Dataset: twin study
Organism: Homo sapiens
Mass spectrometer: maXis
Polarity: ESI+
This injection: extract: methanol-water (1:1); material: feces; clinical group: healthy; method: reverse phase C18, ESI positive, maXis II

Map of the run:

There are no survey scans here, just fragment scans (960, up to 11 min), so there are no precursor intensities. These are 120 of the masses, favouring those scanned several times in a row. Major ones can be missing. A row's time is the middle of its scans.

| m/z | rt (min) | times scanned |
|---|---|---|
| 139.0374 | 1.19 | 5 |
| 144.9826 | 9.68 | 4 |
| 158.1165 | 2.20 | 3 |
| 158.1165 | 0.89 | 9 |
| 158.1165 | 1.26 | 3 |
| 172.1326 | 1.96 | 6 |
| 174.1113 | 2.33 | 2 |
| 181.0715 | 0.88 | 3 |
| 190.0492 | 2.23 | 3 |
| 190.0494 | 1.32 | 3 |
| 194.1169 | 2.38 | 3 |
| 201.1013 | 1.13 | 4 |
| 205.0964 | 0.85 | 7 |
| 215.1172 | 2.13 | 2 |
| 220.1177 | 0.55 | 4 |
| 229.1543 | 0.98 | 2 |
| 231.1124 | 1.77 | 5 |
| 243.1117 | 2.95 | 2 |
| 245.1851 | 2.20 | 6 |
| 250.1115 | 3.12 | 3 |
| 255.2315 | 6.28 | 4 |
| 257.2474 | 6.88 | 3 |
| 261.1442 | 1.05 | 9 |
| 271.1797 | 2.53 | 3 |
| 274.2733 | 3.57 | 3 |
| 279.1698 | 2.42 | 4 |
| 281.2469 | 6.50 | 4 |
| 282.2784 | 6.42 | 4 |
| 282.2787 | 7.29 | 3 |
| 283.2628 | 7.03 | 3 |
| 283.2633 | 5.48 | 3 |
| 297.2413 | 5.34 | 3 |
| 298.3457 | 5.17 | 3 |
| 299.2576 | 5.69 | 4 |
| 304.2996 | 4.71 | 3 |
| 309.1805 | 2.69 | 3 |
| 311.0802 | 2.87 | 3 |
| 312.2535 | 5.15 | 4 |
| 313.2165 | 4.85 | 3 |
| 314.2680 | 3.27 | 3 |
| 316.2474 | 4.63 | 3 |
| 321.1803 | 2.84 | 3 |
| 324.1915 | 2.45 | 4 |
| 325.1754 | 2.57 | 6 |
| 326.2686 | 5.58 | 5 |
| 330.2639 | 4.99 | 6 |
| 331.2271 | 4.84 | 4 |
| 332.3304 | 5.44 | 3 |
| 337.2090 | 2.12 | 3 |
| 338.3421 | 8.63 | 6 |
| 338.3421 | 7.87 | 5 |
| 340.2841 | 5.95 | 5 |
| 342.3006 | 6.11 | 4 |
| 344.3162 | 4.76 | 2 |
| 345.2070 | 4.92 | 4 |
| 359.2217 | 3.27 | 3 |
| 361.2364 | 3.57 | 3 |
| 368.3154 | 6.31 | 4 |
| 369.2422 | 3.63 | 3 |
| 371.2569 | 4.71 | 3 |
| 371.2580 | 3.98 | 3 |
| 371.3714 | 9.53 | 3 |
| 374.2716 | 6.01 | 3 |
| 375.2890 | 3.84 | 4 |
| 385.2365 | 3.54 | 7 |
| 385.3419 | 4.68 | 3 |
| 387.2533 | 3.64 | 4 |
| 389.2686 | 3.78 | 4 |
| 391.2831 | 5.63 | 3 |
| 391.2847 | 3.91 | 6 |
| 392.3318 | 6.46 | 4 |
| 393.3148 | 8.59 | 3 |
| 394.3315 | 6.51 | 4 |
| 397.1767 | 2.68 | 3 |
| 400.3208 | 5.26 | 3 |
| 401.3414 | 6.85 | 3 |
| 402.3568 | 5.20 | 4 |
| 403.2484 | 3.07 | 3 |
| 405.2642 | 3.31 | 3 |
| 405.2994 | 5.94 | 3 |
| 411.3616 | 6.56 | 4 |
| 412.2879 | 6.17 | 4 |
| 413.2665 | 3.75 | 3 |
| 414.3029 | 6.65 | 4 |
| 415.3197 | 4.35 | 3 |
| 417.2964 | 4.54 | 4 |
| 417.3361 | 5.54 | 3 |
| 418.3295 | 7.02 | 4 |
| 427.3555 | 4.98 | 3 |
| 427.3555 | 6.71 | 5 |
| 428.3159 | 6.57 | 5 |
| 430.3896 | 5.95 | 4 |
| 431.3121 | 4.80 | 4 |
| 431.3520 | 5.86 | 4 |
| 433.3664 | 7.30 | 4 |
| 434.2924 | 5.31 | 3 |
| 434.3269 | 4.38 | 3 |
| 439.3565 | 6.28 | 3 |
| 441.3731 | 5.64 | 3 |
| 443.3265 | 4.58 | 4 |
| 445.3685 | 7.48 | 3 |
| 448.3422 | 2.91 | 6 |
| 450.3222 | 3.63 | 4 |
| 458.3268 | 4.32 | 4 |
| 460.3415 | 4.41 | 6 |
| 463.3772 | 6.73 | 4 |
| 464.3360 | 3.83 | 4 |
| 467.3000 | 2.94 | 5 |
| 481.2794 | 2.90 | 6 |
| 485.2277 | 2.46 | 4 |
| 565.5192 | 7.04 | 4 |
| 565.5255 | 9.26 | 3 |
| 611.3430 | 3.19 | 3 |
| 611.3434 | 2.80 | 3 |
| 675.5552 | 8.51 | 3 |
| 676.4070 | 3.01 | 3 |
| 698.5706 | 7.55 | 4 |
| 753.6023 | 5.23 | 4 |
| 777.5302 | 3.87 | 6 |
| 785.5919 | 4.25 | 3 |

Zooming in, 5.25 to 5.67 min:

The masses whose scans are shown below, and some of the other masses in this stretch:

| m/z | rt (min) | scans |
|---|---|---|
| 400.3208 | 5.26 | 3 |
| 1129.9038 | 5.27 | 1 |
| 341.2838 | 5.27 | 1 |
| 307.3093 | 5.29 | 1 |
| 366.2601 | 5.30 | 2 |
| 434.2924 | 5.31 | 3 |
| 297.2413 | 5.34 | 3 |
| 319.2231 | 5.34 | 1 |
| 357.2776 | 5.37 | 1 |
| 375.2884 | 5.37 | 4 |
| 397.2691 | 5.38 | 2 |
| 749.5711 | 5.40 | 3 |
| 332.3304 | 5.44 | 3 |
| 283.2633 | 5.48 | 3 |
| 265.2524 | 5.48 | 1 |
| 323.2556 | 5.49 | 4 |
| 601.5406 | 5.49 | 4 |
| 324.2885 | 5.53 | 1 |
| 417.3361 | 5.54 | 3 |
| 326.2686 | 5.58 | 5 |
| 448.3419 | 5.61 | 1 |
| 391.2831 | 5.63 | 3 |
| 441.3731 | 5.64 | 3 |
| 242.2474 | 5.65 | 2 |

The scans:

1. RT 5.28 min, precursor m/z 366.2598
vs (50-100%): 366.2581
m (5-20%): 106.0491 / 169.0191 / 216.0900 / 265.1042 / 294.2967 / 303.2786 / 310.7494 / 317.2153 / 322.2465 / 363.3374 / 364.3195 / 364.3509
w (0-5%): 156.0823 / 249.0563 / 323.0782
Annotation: Composition C19H37NNaO4+; not identified further. Another ion of the same compound would help confirm this.

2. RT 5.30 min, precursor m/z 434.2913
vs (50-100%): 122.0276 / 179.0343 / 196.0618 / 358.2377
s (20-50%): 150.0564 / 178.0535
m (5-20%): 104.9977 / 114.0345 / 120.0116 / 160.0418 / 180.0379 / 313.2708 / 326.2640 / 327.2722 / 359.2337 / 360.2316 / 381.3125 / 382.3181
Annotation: [M+H]+ of C22H43NO5S; a weak lead is CCCCCCCCCCCCCCCC(=O)NC(CSCC(O)CO)C(=O)O or something close to it.

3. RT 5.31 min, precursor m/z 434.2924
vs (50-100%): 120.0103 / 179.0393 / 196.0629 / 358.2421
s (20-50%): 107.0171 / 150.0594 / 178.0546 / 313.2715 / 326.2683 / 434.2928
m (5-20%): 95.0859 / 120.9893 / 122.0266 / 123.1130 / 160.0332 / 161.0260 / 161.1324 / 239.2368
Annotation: [M+H]+ of C22H43NO5S; a weak lead is CCCCCCCCCCCCCCCC(=O)NC(CSCC(O)CO)C(=O)O or something close to it.
Assigned peaks: 434.2928 C22H44NO5S+ (precursor) | 326.2683 C19H36NO3+ | 313.2715 C19H37O3+ | 239.2368 C16H31O+ | 196.0629 C6H14NO4S+ | 179.0393 C9H9NOS+• | 161.1324 C12H17+ | 161.0260 C6H9O3S+ | 160.0332 C10H8S+• | 122.0266 C3H8NO2S+ | 120.0103 C3H6NO2S+ | 95.0859 C7H11+

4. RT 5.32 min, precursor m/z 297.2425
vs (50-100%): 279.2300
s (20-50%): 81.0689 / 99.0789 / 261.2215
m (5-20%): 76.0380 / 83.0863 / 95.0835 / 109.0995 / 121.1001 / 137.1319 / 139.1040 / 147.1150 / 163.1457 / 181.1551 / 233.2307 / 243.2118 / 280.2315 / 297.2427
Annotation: Composition C18H33O3+; not identified further.
Assigned peaks: 297.2427 C18H33O3+ (precursor) | 279.2300 C18H31O2+ | 147.1150 C11H15+ | 137.1319 C10H17+ | 121.1001 C9H13+ | 109.0995 C8H13+ | 99.0789 C6H11O+ | 81.0689 C6H9+

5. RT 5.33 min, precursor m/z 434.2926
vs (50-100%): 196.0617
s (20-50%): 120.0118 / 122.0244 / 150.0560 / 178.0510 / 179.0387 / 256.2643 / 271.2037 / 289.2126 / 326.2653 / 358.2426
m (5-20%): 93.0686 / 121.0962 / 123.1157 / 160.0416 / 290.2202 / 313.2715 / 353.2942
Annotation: Likely formula C22H43NO5S ([M+H]+, ion C22H44NO5S+). Likely class: Carboxylic acids and derivatives.
Assigned peaks: 326.2653 C19H36NO3+ | 313.2715 C19H37O3+ | 289.2126 C19H29O2+ | 271.2037 C19H27O+ | 196.0617 C6H14NO4S+ | 179.0387 C9H9NOS+• | 178.0510 C6H12NO3S+ | 160.0416 C6H10NO2S+ | 123.1157 C9H15+ | 93.0686 C7H9+
Ranked candidates for C22H43NO5S [M+H]+: CCCCCCCCCCCCCCCC(=O)NC(CSCC(O)CO)C(=O)O 39% | CCCCCCCCCCCCCCCC(=O)NC(CSC(C)C(O)O)C(=O)O 7% | 4-ethylsulfonyl-2-(hexadecanoylamino)butanoic acid, CCCCCCCCCCCCCCCC(=O)NC(CCS(=O)(=O)CC)C(=O)O 3% | something else 51%

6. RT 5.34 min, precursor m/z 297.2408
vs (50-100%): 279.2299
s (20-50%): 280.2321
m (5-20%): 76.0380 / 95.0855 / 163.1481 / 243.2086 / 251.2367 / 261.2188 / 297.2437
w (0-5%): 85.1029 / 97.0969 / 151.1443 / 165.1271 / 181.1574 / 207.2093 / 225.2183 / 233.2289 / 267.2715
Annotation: Likely formula C18H32O3 ([M+H]+, ion C18H33O3+).
Assigned peaks: 297.2437 C18H33O3+ (precursor) | 279.2299 C18H31O2+ | 261.2188 C18H29O+ | 251.2367 C17H31O+ | 243.2086 C18H27+ | 165.1271 C11H17O+ | 163.1481 C12H19+ | 95.0855 C7H11+

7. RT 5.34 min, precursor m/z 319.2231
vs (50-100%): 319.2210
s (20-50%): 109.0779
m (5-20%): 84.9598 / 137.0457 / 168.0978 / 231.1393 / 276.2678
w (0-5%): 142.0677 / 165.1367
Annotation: Appears at about the same time as scan 6, and the two masses fit one molecule, C18H32O3, as [M+H]+ there and [M+Na]+ here. That would make the ion C18H32NaO3+.

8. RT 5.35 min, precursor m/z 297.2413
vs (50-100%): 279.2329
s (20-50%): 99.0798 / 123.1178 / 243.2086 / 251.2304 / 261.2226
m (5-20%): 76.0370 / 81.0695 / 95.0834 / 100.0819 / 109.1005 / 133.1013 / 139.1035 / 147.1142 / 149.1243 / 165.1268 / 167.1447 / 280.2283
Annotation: Composition C18H33O3+; not identified further.

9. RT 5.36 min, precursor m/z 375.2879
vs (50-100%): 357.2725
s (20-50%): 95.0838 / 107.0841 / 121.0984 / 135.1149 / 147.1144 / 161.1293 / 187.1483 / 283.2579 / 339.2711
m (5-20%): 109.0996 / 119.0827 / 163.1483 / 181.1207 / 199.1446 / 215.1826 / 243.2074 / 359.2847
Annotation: Composition C24H39O3+; not identified further. Some main peaks are unassigned, so the spectrum may be mixed.

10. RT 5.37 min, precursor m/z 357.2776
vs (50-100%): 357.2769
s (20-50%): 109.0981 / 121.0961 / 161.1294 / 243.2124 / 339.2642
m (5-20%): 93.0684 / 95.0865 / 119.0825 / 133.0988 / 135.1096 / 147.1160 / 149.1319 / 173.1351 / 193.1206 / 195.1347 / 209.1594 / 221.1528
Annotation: Composition C24H37O2+; not identified further.

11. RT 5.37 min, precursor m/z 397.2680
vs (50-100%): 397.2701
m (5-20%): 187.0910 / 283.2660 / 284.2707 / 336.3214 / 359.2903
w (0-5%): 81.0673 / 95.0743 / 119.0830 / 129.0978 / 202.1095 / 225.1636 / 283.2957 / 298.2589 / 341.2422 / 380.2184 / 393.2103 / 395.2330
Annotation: Best ion formula, uncertain: C24H38NaO3+. Another ion of the same compound would help confirm this.

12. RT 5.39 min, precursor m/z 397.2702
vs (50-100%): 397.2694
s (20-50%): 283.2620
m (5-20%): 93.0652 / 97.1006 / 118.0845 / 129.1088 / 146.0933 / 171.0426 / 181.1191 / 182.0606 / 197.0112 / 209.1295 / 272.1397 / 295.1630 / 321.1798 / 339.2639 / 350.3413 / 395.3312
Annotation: Composition C24H38NaO3+; not identified further. Another ion of the same compound would help confirm this.

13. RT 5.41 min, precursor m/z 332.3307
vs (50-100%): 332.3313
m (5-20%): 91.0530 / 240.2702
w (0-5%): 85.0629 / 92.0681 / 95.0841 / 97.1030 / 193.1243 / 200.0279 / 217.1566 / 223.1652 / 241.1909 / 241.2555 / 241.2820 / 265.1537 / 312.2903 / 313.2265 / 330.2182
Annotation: [M]+ of C23H42N; a weak lead is Benzyl-dimethyl-tetradecylammonium, CCCCCCCCCCCCCC[N+](C)(C)Cc1ccccc1 or something close to it.

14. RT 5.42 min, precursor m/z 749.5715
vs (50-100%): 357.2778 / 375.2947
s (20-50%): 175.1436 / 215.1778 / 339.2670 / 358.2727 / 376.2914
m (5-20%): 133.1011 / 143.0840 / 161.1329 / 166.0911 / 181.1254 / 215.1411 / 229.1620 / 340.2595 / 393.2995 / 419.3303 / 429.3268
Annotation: Best ion formula, uncertain: C48H77O6+. A better scan would help confirm this.

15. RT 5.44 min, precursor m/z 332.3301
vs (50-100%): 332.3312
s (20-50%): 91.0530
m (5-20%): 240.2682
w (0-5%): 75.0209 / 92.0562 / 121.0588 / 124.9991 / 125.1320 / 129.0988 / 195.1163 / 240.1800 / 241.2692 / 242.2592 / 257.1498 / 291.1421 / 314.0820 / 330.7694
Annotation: [M]+ of C23H42N; a weak lead is Benzyl-dimethyl-tetradecylammonium, CCCCCCCCCCCCCC[N+](C)(C)Cc1ccccc1 or something close to it. Likely class: Benzene and substituted derivatives. A better scan would help confirm this.
Assigned peaks: 332.3312 C23H42N+ (precursor) | 240.2682 C16H34N+ | 125.1320 C9H17+ | 91.0530 C7H7+

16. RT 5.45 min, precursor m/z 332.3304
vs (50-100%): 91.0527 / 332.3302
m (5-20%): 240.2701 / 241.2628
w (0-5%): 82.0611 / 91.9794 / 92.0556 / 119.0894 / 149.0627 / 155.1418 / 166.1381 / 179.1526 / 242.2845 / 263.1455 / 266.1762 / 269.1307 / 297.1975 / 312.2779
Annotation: [M]+ of C23H42N; a weak lead is Benzyl-dimethyl-tetradecylammonium, CCCCCCCCCCCCCC[N+](C)(C)Cc1ccccc1 or something close to it. Likely class: Benzene and substituted derivatives. A better scan would help confirm this.
Assigned peaks: 332.3302 C23H42N+ (precursor) | 91.0527 C7H7+

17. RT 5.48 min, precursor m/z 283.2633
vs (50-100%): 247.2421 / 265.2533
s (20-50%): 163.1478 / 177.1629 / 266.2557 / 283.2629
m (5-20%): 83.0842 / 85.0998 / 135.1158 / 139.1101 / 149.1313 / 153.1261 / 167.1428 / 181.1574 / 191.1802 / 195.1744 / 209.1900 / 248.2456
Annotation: Composition C18H35O2+; not identified further. A better scan would help confirm this.

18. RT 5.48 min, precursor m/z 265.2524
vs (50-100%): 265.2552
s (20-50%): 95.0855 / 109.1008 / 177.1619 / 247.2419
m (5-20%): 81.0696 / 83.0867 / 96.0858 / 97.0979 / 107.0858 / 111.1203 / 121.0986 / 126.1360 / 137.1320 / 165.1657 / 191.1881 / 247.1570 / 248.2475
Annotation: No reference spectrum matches. Tentative formulas, best first: C18H33O+ 0.91. Under C18H33O+: assigned ions: 247.2419 C18H31+, 177.1619 C13H21+, 137.1320 C10H17+, 109.1008 C8H13+, 107.0858 C8H11+, 95.0855 C7H11+, 81.0696 C6H9+. Neutral losses: H2O to 247.2419.

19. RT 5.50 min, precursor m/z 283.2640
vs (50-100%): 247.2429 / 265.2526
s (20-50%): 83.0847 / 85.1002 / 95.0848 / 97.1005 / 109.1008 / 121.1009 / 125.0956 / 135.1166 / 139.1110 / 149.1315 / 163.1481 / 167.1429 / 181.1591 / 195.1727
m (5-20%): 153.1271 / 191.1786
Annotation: Composition C18H35O2+; not identified further.
Assigned peaks: 265.2526 C18H33O+ | 195.1727 C13H23O+ | 167.1429 C11H19O+ | 153.1271 C10H17O+ | 149.1315 C11H17+ | 139.1110 C9H15O+ | 135.1166 C10H15+ | 125.0956 C8H13O+ | 121.1009 C9H13+ | 109.1008 C8H13+ | 97.1005 C7H13+ | 95.0848 C7H11+ | 85.1002 C6H13+ | 83.0847 C6H11+

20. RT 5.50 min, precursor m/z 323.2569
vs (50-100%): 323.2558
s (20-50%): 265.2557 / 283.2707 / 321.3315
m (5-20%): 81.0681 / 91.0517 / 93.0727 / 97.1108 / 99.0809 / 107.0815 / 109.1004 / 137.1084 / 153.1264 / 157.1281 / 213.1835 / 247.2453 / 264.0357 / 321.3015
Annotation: Best ion formula, uncertain: C20H35O3+. A better scan would help confirm this. Some main peaks are unassigned, so the spectrum may be mixed.

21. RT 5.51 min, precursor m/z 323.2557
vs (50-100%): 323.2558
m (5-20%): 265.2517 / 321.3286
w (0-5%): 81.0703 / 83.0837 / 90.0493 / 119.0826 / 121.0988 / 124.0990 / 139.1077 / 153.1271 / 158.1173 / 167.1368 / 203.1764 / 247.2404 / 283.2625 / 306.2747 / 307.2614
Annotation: Best ion formula, uncertain: C20H35O3+. A better scan would help confirm this.

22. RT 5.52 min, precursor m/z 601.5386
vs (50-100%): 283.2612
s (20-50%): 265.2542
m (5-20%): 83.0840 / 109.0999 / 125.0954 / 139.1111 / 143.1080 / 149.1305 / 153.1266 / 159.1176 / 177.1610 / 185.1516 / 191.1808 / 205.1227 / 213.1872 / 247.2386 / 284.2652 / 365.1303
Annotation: Best ion formula, uncertain: C36H73O6+.
Assigned peaks: 283.2612 C18H35O2+ | 185.1516 C11H21O2+ | 153.1266 C10H17O+ | 139.1111 C9H15O+ | 125.0954 C8H13O+ | 109.0999 C8H13+

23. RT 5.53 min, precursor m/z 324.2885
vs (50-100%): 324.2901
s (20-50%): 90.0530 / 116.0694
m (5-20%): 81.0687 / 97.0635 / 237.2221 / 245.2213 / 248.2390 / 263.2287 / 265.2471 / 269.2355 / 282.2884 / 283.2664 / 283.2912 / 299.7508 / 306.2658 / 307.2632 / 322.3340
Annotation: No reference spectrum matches. No confident formula. Small ions: 116.0694 C5H10NO2+, 81.0687 C6H9+.

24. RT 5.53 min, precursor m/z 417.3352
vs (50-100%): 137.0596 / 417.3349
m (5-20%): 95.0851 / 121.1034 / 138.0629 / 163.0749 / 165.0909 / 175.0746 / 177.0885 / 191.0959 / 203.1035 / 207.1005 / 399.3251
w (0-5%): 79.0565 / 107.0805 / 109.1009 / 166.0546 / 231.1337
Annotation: Composition C27H45O3+; not identified further.
Assigned peaks: 417.3349 C27H45O3+ (precursor) | 399.3251 C27H43O2+ | 207.1005 C12H15O3+ | 175.0746 C11H11O2+ | 165.0909 C10H13O2+ | 163.0749 C10H11O2+ | 137.0596 C8H9O2+ | 109.1009 C8H13+ | 95.0851 C7H11+
Ranked candidates for C27H46O4 [M+H-H2O]+: [16]-Gingerol, CCCCCCCCCCCCCCCC(O)CC(=O)CCc1ccc(O)c(OC)c1 22% | something else 78%

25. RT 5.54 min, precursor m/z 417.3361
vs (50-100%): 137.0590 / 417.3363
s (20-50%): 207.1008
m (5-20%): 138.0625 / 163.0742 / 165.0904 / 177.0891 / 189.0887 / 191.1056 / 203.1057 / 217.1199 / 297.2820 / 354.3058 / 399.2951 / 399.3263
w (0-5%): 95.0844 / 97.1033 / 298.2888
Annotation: Composition C27H45O3+; not identified further.
Assigned peaks: 417.3363 C27H45O3+ (precursor) | 217.1199 C14H17O2+ | 207.1008 C12H15O3+ | 203.1057 C13H15O2+ | 191.1056 C12H15O2+ | 189.0887 C12H13O2+ | 177.0891 C11H13O2+ | 165.0904 C10H13O2+ | 163.0742 C10H11O2+ | 137.0590 C8H9O2+ | 95.0844 C7H11+

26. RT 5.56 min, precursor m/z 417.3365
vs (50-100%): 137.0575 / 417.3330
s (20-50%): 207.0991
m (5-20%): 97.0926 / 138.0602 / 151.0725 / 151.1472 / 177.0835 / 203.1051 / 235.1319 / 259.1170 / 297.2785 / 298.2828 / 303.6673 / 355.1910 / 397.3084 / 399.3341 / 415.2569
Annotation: Best ion formula, uncertain: C27H45O3+.

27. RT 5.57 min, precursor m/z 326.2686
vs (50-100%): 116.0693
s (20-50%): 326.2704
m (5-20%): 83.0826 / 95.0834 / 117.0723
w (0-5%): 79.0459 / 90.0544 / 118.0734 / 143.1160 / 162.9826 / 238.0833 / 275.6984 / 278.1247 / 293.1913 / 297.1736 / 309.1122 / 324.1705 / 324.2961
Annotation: Best ion formula, uncertain: C19H36NO3+. A better scan would help confirm this.
Assigned peaks: 326.2704 C19H36NO3+ (precursor) | 116.0693 C5H10NO2+

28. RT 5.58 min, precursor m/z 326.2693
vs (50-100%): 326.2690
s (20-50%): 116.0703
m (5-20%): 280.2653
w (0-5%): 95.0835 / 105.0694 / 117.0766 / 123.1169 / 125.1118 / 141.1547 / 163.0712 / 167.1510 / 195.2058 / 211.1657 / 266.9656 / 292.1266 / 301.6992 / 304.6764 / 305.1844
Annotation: Best ion formula, uncertain: C19H36NO3+. A better scan would help confirm this.
Assigned peaks: 326.2690 C19H36NO3+ (precursor) | 123.1169 C9H15+ | 116.0703 C5H10NO2+

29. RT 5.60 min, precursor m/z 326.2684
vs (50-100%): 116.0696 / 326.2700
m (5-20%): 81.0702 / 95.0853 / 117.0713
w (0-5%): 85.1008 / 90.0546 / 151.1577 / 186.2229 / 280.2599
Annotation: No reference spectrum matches. Tentative formulas, best first: C19H36NO3+ 0.88. Top candidate: [M+H]+ of C19H35NO3. Under C19H36NO3+: fragment formulas: 116.0696 C5H10NO2+, 95.0853 C7H11+, 81.0702 C6H9+.

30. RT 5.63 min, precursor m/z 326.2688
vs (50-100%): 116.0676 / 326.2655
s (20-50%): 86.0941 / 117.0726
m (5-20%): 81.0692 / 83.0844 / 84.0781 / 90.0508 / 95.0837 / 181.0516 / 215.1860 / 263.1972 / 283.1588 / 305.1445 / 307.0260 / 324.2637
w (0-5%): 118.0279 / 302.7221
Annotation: Composition C19H36NO3+; not identified further. Some main peaks are unassigned, so the spectrum may be mixed.

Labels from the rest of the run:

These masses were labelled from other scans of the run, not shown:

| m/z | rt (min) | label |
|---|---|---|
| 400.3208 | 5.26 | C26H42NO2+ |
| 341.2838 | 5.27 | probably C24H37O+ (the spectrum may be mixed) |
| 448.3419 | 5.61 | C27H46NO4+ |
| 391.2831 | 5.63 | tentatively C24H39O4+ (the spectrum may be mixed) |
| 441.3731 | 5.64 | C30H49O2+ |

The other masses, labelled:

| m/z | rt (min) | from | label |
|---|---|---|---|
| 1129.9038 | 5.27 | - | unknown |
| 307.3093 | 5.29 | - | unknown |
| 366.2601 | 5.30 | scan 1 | probably C19H37NNaO4+ |
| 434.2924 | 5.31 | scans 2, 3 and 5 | tentatively CCCCCCCCCCCCCCCC(=O)NC(CSCC(O)CO)C(=O)O or an isomer, C22H43NO5S [M+H]+ |
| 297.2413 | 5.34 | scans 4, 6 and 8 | probably C18H32O3 [M+H]+ |
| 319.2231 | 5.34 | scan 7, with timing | probably [M+Na]+ of the molecule that gives 297.2413 (C18H32O3) |
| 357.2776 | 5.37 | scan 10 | probably C24H37O2+ |
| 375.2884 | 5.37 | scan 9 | probably C24H39O3+ (the spectrum may be mixed) |
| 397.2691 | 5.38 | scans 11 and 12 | tentatively C24H38NaO3+ |
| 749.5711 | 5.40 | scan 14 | tentatively C48H77O6+ |
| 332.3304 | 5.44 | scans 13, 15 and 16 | tentatively Benzyl-dimethyl-tetradecylammonium or an isomer, C23H42N [M]+, usually a lab contaminant |
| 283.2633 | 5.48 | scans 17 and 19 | probably C18H35O2+ |
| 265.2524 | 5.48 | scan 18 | unknown |
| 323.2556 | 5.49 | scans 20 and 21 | tentatively C20H35O3+ (the spectrum may be mixed) |
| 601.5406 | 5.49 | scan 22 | tentatively C36H73O6+ |
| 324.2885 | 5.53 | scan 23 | unknown |
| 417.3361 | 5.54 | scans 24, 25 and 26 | C27H45O3+ |
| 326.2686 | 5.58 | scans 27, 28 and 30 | tentatively C19H36NO3+ |
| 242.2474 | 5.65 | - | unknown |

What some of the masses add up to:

- At 5.34 min, 2 masses probably come from one molecule, C18H32O3: 297.2413 [M+H]+ and 319.2231 [M+Na]+.